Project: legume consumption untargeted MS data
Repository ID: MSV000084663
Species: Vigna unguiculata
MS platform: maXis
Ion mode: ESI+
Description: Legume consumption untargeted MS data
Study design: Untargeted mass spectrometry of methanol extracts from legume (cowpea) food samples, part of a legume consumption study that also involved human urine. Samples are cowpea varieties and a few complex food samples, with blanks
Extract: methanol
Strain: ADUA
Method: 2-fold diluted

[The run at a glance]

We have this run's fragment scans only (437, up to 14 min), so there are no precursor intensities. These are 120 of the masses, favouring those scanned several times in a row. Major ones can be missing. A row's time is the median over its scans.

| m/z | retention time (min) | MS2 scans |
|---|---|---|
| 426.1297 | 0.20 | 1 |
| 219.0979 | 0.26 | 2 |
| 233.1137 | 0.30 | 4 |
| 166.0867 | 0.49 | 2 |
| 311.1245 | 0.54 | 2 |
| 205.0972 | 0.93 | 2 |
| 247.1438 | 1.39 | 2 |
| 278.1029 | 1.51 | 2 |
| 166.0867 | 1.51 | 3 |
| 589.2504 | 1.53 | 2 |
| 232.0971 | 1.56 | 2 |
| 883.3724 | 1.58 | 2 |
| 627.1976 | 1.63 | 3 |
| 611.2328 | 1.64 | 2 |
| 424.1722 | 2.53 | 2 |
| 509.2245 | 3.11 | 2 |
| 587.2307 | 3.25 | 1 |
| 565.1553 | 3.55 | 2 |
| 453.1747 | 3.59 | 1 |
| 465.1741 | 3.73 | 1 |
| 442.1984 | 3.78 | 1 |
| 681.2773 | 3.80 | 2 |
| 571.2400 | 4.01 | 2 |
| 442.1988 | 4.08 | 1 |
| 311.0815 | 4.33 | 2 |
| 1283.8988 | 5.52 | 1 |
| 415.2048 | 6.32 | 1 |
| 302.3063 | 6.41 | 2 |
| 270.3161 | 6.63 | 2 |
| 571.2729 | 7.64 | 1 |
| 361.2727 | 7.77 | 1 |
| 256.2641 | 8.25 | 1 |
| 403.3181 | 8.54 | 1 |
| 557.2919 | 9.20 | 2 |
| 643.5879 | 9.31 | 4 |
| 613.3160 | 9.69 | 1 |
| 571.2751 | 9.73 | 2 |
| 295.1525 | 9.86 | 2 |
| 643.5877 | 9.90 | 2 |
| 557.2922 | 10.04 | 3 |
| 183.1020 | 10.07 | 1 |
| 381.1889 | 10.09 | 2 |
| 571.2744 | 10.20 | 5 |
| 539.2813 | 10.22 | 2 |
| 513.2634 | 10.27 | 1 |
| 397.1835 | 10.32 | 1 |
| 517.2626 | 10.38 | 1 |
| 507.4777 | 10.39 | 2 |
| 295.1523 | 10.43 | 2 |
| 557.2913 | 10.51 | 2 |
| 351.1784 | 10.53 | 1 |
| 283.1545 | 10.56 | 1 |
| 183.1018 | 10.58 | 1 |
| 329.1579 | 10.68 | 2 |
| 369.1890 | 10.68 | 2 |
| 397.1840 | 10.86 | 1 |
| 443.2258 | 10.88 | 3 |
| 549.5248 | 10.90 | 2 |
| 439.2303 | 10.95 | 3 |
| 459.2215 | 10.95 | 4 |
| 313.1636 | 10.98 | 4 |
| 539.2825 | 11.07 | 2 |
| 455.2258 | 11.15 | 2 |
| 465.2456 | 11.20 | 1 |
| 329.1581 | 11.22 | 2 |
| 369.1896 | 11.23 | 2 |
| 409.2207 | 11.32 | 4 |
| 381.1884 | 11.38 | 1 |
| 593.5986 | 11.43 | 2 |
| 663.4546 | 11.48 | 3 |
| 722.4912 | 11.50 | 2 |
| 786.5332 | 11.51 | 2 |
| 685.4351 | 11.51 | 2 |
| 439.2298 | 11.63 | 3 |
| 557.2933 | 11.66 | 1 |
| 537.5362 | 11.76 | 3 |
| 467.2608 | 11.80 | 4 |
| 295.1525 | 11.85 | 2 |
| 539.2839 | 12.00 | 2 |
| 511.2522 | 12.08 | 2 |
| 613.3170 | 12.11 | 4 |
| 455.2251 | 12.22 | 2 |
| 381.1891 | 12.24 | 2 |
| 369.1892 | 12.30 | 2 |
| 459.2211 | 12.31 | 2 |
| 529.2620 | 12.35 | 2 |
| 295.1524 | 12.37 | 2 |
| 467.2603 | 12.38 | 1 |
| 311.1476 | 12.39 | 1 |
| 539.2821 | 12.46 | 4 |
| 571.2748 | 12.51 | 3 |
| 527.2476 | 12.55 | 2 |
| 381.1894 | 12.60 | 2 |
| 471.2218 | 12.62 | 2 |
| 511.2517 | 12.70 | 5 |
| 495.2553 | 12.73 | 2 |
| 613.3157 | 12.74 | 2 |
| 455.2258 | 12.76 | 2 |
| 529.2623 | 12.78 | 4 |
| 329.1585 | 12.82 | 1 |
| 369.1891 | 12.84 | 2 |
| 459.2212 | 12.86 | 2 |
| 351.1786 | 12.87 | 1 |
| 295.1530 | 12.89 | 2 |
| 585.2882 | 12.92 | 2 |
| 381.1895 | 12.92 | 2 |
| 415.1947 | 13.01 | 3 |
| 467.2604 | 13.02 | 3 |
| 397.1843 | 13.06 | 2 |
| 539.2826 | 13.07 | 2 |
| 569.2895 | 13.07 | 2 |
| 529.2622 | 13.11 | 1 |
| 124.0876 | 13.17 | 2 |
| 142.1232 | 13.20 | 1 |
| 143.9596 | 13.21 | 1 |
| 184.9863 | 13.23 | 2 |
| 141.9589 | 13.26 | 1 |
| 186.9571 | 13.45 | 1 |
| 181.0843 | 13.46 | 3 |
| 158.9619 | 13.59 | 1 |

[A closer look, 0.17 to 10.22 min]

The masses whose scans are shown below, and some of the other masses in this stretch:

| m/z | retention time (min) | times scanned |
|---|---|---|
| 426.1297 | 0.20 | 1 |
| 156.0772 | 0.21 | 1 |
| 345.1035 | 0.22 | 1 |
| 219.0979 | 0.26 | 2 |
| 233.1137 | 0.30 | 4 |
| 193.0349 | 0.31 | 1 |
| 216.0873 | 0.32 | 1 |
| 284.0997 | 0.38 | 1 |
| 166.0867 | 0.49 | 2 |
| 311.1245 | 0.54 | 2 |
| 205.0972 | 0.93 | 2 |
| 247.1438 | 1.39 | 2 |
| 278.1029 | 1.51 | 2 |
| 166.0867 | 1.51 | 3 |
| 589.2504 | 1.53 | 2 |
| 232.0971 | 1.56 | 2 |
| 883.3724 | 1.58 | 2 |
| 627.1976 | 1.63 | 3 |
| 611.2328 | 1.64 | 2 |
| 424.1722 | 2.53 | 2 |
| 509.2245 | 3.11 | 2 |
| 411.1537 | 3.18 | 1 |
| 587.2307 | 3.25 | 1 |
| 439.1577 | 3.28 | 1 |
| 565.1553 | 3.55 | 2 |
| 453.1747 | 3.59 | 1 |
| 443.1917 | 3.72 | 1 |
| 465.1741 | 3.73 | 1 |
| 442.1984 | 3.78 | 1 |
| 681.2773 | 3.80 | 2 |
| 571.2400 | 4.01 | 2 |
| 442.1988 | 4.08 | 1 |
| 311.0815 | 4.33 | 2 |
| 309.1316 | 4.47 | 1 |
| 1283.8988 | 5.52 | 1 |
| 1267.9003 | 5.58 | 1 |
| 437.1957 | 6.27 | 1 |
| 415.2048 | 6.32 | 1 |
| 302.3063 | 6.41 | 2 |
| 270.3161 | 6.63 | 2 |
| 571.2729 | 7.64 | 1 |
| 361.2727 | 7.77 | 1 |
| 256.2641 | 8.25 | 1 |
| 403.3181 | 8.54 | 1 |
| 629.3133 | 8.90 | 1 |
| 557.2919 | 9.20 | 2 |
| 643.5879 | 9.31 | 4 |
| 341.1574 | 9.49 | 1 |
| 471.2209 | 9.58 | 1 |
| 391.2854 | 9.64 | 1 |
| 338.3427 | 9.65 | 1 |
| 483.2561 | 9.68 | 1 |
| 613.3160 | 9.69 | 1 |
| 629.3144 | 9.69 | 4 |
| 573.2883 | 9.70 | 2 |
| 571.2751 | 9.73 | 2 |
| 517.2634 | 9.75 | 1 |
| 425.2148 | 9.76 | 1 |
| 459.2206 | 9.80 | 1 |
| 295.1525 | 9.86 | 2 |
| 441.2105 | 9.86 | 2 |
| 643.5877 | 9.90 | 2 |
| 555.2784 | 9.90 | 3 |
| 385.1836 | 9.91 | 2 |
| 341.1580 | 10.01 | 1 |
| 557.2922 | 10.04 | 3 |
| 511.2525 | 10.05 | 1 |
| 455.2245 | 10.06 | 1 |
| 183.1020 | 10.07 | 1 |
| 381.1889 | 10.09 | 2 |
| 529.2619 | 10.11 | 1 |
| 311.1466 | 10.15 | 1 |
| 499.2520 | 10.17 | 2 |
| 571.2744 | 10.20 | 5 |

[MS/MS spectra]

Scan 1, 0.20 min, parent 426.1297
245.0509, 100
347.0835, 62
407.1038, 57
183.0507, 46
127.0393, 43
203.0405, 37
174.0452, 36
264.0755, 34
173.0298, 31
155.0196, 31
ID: Mass differences fit C6H10O5 to 264.0755. Formula: undetermined. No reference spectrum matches.

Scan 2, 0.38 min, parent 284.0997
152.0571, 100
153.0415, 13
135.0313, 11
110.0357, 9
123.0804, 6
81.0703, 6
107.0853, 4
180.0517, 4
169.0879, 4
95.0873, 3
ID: [M+H]+ of C10H13N5O5, probably Guanosine, Nc1nc2c(ncn2C2OC(CO)C(O)C2O)c(=O)[nH]1. Estimated probability 0.71.
Candidates for C10H13N5O5 [M+H]+, with the chance of each: 71% Guanosine, Nc1nc2c(ncn2C2OC(CO)C(O)C2O)c(=O)[nH]1; 29% none of these
Assigned peaks: 81.0703 = C6H9+; 110.0357 = C4H4N3O+; 135.0313 = C5H3N4O+; 152.0571 = C5H6N5O+ protonated guanine; 153.0415 = C5H5N4O2+; 180.0517 = C6H6N5O2+

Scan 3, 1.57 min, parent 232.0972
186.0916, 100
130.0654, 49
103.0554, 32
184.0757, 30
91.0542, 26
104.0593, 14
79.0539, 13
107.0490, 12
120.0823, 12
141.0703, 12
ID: Precursor ion composition C13H14NO3+; no structure assigned.
Assigned peaks: 79.0539 = C6H7+; 91.0542 = C7H7+; 103.0554 = C8H7+; 107.0490 = C7H7O+; 130.0654 = C9H8N+; 141.0703 = C11H9+ (C2H5NO3 lost); 184.0757 = C12H10NO+ (CH4O2 lost); 186.0916 = C12H12NO+ (CH2O2 lost)

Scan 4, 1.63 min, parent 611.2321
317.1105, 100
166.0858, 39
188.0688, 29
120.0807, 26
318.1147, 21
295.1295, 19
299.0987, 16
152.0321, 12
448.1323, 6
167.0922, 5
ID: The ion is C28H36N4NaO10+. Estimated probability 0.98. Class: Carboxylic acids and derivatives.
Assigned peaks: 120.0807 = C8H10N+; 152.0321 = C5H7NNaO3+; 166.0858 = C7H10N4O+•; 167.0922 = C6H15O5+; 188.0688 = C9H11NNaO2+; 295.1295 = C14H19N2O5+; 448.1323 = C18H23N3NaO9+

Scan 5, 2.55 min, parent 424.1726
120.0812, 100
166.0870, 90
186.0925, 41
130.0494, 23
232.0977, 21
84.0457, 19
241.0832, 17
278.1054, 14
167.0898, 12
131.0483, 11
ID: C19H26N3O8+; most likely C19H25N3O8 as [M+H]+. No structure assigned. Estimated probability 0.97. Class: Carboxylic acids and derivatives.
Candidates for C19H25N3O8 [M+H]+, with the chance of each: 17% NC(CCC(=O)NC(CCC(=O)NC(Cc1ccccc1)C(=O)O)C(=O)O)C(=O)O (in silico); 3% NC(CCC(=O)NC(CCC(=O)O)C(=O)NC(Cc1ccccc1)C(=O)O)C(=O)O (in silico); 80% none of these
Assigned peaks: 120.0812 = C8H10N+; 130.0494 = C5H8NO3+; 131.0483 = C7H5N3+•; 166.0870 = C9H12NO2+; 186.0925 = C12H12NO+; 232.0977 = C13H14NO3+; 241.0832 = C10H13N2O5+; 278.1054 = C17H14N2O2+•

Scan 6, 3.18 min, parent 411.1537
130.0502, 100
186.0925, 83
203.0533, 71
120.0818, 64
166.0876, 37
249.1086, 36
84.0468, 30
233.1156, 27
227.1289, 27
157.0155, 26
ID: Fragments with one fitting formula: 166.0876 C9H12NO2+, 130.0502 C5H8NO3+, 120.0818 C8H10N+. Tentative formulas, best first: C20H24N2NaO6+ 0.08. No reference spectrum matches.

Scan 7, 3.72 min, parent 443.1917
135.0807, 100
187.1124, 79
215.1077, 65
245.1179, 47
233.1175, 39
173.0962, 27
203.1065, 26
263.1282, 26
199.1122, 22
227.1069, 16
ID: C21H31O10+; most likely C21H30O10 as [M+H]+. No structure assigned. Estimated probability 0.99. Class: Prenol lipids.
Candidates for C21H30O10 [M+H]+, with the chance of each: 8% CC(C=CC1(O)C(C)=CC(=O)CC1(C)COC1OC(CO)C(O)C(O)C1O)=CC(=O)O; 5% CC(C=CC1(O)C(COC2OC(CO)C(O)C(O)C2O)=CC(=O)CC1(C)C)=CC(=O)O; 87% none of these
Assigned peaks: 135.0807 = C9H11O+; 173.0962 = C12H13O+; 187.1124 = C13H15O+; 199.1122 = C14H15O+; 203.1065 = C13H15O2+; 215.1077 = C14H15O2+; 227.1069 = C15H15O2+; 233.1175 = C14H17O3+; 245.1179 = C15H17O3+; 263.1282 = C15H19O4+

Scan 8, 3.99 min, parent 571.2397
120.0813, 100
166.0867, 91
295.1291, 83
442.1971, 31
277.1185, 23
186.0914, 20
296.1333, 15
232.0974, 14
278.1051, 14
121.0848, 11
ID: C28H35N4O9+; most likely C28H34N4O9 as [M+H]+. No structure assigned. Estimated probability 1.00. Class: Carboxylic acids and derivatives.
Candidates for C28H34N4O9 [M+H]+, with the chance of each: 22% NC(CCC(=O)NC(Cc1ccccc1)C(=O)NC(CCC(=O)NC(Cc1ccccc1)C(=O)O)C(=O)O)C(=O)O (in silico); 78% none of these
Assigned peaks: 120.0813 = C8H10N+; 166.0867 = C9H12NO2+; 186.0914 = C12H12NO+; 232.0974 = C13H14NO3+; 277.1185 = C14H17N2O4+; 278.1051 = C17H14N2O2+•; 295.1291 = C14H19N2O5+; 442.1971 = C23H28N3O6+

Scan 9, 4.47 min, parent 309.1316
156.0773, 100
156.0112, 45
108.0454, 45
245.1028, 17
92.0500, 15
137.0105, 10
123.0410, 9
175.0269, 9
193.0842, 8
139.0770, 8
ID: Fragments with one fitting formula: 108.0454 C6H6NO+, 92.0500 C6H6N+. Formula: undetermined. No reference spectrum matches.

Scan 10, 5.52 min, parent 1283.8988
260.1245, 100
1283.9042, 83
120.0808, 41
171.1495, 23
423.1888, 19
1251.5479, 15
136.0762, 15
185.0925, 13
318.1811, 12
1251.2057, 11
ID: Tentative composition C68H119N10O13+. Estimated probability 0.54.
Assigned peaks: 120.0808 = C8H10N+; 136.0762 = C8H10NO+; 171.1495 = C9H19N2O+; 185.0925 = C8H13N2O3+; 260.1245 = C10H18N3O5+; 1283.9042 = C68H119N10O13+ (precursor)

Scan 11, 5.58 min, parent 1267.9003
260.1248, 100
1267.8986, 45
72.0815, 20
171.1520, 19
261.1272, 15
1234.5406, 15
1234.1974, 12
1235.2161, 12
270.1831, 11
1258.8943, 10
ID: Fragments with one fitting formula: 72.0815 C4H10N+. Formula: undetermined. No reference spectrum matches.

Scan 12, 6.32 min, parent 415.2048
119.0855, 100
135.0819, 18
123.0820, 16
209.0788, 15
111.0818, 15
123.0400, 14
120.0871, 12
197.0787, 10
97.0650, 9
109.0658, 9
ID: Fragments with one fitting formula: 119.0855 C9H11+, 111.0818 C7H11O+, 109.0658 C7H9O+. Formula: undetermined. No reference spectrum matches.

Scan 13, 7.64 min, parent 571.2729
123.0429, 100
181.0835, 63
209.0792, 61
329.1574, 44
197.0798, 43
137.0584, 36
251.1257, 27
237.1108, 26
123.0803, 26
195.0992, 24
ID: Tentative formulas, best first: C26H44NaO12+ 0.13. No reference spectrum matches.

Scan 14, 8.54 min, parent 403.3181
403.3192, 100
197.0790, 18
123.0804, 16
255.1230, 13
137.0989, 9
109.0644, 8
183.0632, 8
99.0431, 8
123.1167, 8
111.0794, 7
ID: Fragments with one fitting formula: 123.1167 C9H15+. Formula: undetermined. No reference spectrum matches.

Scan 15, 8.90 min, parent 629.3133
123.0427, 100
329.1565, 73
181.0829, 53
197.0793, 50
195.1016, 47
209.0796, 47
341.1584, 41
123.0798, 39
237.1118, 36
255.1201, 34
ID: Formula: undetermined. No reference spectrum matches.

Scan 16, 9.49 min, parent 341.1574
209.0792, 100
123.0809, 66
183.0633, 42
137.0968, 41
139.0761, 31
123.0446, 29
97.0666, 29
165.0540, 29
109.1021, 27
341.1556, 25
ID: Tentative composition C15H26NaO7+. The call may need more than this one scan. Estimated probability 0.68.
Assigned peaks: 109.1021 = C8H13+; 139.0761 = C8H11O2+

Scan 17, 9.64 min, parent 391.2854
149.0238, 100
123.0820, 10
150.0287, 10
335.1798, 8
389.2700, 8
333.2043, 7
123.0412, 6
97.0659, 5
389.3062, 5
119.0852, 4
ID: C24H39O4+; most likely C24H38O4 as [M+H]+. No structure assigned. Estimated probability 0.90. Class: Benzene and substituted derivatives.
Assigned peaks: 97.0659 = C6H9O+; 119.0852 = C9H11+; 149.0238 = C8H5O3+

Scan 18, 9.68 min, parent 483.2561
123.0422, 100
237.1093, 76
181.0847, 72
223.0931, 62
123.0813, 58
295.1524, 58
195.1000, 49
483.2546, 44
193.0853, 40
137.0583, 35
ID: Formula: undetermined. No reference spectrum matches.

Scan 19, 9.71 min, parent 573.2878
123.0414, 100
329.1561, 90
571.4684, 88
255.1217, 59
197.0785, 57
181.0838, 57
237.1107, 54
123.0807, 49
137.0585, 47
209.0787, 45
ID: Formula: undetermined. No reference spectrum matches.

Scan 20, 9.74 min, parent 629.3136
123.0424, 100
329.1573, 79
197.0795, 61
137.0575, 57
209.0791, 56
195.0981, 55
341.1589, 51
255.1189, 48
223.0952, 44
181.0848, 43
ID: Formula: undetermined. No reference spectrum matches.

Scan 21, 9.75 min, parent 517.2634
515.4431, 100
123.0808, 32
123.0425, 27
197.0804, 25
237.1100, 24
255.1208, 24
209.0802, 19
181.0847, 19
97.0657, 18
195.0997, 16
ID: Fragments with one fitting formula: 97.0657 C6H9O+. Formula: undetermined. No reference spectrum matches.

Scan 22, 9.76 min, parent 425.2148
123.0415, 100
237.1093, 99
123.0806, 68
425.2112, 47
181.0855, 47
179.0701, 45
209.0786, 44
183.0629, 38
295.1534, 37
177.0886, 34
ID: Tentative composition C20H34NaO8+. Estimated probability 0.62.

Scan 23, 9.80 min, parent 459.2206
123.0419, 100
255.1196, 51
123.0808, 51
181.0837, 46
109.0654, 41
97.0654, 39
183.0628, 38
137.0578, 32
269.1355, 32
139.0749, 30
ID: Fragments with one fitting formula: 109.0654 C7H9O+, 97.0654 C6H9O+. Formula: undetermined. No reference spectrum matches.

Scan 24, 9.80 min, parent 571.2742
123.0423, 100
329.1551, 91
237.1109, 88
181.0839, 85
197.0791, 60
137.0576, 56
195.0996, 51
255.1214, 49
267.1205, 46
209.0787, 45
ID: Formula: undetermined. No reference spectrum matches.

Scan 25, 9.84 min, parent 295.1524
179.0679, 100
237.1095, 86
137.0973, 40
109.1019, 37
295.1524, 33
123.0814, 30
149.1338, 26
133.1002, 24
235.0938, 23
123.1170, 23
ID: Tentative composition C11H23N2O7+. The call may need more than this one scan. Estimated probability 0.69.
Candidates for C11H22N2O7 [M+H]+, with the chance of each: 11% NCCCC(NCC(=O)C(O)C(O)C(O)CO)C(=O)O; 5% NC(CCCNCC(=O)C(O)C(O)C(O)CO)C(=O)O (in silico); 84% none of these
Assigned peaks: 109.1019 = C8H13+; 123.1170 = C9H15+; 235.0938 = C8H15N2O6+ (C3H8O lost)

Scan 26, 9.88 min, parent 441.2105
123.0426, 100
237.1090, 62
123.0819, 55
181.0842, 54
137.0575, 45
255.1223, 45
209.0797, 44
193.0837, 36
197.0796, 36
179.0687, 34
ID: Formula: undetermined. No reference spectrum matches.

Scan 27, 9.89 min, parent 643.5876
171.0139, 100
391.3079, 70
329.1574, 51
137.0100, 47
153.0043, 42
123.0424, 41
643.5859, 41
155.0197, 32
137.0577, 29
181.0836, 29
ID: Formula: undetermined. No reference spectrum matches.

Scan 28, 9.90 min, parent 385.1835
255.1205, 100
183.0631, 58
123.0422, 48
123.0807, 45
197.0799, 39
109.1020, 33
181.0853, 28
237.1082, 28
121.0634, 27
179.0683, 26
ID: Fragments with one fitting formula: 109.1020 C8H13+. Formula: undetermined. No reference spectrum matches.

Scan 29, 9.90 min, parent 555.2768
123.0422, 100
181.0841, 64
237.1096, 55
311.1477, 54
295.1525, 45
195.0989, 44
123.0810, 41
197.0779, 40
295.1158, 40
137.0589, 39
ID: Formula: undetermined. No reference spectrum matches.

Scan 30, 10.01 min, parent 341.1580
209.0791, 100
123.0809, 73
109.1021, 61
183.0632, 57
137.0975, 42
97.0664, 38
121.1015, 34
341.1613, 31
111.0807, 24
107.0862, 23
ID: Tentative composition C15H26NaO7+. The call may need more than this one scan. Estimated probability 0.67.
Assigned peaks: 107.0862 = C8H11+; 109.1021 = C8H13+; 111.0807 = C7H11O+; 341.1613 = C15H26NaO7+ (precursor)

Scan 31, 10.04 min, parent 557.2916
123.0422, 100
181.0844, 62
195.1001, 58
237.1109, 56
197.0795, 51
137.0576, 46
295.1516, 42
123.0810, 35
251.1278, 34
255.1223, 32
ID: Tentative formulas, best first: C26H46NaO11+ 0.10. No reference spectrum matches.

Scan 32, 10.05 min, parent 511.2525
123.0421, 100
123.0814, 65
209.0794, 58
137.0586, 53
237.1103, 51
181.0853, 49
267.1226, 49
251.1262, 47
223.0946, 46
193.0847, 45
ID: Formula: undetermined. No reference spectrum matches.

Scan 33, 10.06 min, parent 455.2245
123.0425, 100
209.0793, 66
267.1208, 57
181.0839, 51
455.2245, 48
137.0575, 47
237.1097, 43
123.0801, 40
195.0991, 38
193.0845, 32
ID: Formula: undetermined. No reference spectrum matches.

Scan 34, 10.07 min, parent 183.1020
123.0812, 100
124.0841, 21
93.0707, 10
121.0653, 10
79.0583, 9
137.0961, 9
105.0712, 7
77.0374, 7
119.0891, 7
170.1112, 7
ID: Tentative composition C10H15O3+. The call may need more than this one scan. Estimated probability 0.83.
Assigned peaks: 93.0707 = C7H9+ (C3H6O3 lost); 105.0712 = C8H9+ (C2H6O3 lost)

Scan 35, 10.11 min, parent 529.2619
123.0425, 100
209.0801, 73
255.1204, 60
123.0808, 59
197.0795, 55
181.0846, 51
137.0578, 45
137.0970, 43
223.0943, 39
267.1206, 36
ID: Tentative formulas, best first: C24H42NaO11+ 0.19. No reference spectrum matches.

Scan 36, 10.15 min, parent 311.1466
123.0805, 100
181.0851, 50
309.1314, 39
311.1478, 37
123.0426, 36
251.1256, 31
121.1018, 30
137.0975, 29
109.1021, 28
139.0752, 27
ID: Tentative composition C14H24NaO6+. The call may need more than this one scan. Estimated probability 0.65.
Assigned peaks: 109.1021 = C8H13+; 139.0752 = C8H11O2+; 311.1478 = C14H24NaO6+ (precursor)

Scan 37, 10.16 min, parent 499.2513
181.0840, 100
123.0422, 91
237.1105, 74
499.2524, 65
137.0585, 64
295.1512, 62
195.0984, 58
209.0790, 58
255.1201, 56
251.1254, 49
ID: Tentative formulas, best first: C23H40NaO10+ 0.08. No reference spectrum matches.

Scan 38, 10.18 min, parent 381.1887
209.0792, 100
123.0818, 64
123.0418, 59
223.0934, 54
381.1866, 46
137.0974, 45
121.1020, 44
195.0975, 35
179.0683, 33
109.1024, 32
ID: Tentative composition C18H30NaO7+. The call may need more than this one scan. Estimated probability 0.61.
Assigned peaks: 109.1024 = C8H13+; 381.1866 = C18H30NaO7+ (precursor)

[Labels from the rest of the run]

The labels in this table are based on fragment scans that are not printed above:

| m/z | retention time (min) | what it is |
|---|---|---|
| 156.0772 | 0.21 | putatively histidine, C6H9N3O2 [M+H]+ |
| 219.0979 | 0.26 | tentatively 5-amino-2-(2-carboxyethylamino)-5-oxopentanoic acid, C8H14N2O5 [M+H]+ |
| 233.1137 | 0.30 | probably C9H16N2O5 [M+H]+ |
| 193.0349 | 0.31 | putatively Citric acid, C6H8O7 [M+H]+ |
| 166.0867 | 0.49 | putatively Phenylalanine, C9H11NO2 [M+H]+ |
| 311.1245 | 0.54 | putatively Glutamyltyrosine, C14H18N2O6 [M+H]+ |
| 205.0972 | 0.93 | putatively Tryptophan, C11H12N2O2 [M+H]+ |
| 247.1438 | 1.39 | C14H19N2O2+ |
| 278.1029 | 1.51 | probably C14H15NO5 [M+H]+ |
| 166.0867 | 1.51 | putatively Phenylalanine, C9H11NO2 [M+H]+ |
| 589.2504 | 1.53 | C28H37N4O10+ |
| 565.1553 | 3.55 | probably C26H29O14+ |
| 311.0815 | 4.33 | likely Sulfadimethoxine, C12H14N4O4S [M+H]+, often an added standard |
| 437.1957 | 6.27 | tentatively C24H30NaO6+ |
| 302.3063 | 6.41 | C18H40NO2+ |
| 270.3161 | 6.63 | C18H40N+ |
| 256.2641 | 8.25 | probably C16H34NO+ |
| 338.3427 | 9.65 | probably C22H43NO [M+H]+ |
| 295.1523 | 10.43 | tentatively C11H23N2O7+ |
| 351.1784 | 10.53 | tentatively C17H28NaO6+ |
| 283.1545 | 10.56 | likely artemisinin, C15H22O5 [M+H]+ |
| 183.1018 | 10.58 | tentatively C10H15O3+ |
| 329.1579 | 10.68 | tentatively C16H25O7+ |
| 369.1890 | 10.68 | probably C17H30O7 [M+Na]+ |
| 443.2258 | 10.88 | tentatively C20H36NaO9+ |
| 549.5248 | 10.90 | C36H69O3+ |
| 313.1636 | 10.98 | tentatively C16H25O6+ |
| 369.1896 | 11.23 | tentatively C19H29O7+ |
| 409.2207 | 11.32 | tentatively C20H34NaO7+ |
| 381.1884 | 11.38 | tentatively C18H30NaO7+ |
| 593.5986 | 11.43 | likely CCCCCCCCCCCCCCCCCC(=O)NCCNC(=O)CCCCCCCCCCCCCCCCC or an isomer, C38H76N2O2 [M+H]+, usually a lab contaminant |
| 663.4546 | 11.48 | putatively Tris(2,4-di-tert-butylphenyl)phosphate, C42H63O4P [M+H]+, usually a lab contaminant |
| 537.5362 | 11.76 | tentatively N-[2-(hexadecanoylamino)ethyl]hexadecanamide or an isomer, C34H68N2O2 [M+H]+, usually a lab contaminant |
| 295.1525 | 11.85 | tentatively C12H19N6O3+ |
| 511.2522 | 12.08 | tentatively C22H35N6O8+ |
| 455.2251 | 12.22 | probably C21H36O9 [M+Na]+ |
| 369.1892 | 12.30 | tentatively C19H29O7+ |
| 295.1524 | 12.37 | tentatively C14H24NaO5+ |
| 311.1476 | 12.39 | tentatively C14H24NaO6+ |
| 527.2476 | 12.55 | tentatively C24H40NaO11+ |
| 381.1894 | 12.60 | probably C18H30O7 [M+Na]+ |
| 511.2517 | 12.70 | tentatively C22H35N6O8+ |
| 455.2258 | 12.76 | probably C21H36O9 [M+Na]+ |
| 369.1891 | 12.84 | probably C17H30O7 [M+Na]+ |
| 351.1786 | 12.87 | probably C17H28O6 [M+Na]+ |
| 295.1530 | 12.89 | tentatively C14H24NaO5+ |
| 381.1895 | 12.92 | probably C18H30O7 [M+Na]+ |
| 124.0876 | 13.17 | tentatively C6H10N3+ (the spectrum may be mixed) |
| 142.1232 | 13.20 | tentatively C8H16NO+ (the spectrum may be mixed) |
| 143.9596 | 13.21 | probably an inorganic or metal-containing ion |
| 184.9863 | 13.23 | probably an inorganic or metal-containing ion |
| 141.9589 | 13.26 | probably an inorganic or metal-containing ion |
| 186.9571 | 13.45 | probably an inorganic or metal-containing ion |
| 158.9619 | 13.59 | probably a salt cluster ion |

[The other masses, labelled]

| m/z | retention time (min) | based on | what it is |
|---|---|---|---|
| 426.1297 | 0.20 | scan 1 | not assigned |
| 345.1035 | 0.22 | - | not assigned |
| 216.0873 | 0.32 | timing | probably [M+H-NH3]+ of the molecule that gives 233.1137 (C9H16N2O5) |
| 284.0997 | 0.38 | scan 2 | likely Guanosine, C10H13N5O5 [M+H]+ |
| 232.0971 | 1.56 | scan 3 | C13H14NO3+ |
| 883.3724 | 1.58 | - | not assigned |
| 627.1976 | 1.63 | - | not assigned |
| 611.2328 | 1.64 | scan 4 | C28H36N4NaO10+ |
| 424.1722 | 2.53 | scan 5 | probably C19H25N3O8 [M+H]+ |
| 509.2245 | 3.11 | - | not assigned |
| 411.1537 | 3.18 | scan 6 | not assigned |
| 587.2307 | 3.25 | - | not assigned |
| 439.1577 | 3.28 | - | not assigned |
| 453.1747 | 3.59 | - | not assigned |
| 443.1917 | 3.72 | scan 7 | probably C21H30O10 [M+H]+ |
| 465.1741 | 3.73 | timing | probably [M+Na]+ of the molecule that gives 443.1917 (C21H30O10) |
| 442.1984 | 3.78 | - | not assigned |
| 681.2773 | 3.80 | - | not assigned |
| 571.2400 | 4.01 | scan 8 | probably C28H34N4O9 [M+H]+ |
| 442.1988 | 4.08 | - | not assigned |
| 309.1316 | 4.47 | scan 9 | not assigned |
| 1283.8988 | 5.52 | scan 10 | tentatively C68H119N10O13+ |
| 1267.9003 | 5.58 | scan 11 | not assigned |
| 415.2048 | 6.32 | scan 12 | not assigned |
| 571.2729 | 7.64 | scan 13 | not assigned |
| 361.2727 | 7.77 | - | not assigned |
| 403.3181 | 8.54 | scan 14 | not assigned |
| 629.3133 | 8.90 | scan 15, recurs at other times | not assigned (perhaps background, or a peak's tail) |
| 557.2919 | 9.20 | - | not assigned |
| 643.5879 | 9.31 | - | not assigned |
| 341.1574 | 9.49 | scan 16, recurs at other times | tentatively C15H26NaO7+ (perhaps background, or a peak's tail) |
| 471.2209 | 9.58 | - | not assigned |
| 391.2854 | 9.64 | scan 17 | probably C24H38O4 [M+H]+ |
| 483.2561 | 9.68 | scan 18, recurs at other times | not assigned (perhaps background, or a peak's tail) |
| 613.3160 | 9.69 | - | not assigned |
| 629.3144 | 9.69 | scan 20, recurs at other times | not assigned (perhaps background, or a peak's tail) |
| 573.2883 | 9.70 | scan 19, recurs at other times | not assigned (perhaps background, or a peak's tail) |
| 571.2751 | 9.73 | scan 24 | not assigned |
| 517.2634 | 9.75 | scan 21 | not assigned |
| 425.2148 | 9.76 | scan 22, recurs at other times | tentatively C20H34NaO8+ (perhaps background, or a peak's tail) |
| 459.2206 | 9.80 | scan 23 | not assigned |
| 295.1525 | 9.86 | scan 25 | tentatively C11H23N2O7+ |
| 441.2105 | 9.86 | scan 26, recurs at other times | not assigned (perhaps background, or a peak's tail) |
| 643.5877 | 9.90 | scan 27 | not assigned |
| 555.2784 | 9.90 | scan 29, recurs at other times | not assigned (perhaps background, or a peak's tail) |
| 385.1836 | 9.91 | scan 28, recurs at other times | not assigned (perhaps background, or a peak's tail) |
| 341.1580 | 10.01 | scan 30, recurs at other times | tentatively C15H26NaO7+ (perhaps background, or a peak's tail) |
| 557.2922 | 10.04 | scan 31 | not assigned |
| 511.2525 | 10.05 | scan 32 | not assigned |
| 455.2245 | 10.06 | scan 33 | not assigned |
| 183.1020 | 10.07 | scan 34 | tentatively C10H15O3+ |
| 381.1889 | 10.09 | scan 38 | tentatively C18H30NaO7+ |
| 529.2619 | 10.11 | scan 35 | not assigned |
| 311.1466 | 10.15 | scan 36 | tentatively C14H24NaO6+ |
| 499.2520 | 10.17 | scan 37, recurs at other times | not assigned (perhaps background, or a peak's tail) |
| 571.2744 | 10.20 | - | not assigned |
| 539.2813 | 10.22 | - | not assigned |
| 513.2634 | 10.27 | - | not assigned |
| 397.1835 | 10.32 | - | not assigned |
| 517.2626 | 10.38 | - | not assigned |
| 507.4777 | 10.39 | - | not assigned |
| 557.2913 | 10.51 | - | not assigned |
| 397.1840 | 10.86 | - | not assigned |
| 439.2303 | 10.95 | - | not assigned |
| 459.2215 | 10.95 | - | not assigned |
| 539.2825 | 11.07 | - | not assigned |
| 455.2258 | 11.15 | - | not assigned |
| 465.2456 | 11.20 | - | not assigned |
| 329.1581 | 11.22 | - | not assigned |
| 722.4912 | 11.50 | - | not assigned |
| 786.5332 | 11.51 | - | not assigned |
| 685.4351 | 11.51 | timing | probably [M+Na]+ of the molecule that gives 663.4546 (putatively Tris(2,4-di-tert-butylphenyl)phosphate), usually a lab contaminant |
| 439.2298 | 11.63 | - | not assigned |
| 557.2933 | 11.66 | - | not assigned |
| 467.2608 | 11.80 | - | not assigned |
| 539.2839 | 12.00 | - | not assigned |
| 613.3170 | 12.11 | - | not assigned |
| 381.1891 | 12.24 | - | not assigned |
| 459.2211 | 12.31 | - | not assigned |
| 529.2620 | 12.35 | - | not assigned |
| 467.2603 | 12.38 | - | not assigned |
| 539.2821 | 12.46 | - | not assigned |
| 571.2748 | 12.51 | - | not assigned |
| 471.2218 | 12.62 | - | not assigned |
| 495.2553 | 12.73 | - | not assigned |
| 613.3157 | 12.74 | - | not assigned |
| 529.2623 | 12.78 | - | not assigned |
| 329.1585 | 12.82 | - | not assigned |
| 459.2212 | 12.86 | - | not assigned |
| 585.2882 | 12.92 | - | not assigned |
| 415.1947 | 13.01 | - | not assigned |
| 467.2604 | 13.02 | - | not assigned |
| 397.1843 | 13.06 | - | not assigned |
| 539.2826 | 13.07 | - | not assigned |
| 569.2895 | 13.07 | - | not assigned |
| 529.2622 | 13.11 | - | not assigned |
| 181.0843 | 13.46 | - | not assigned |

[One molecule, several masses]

- At 0.30 min, 2 masses probably come from one molecule, C9H16N2O5: 233.1137 [M+H]+ and 216.0873 [M+H-NH3]+.
- At 3.72 min, 2 masses probably come from one molecule, C21H30O10: 443.1917 [M+H]+ and 465.1741 [M+Na]+.
- At 11.48 min, 2 masses probably come from one molecule, putatively Tris(2,4-di-tert-butylphenyl)phosphate (C42H63O4P), usually a lab contaminant: 663.4546 [M+H]+ and 685.4351 [M+Na]+.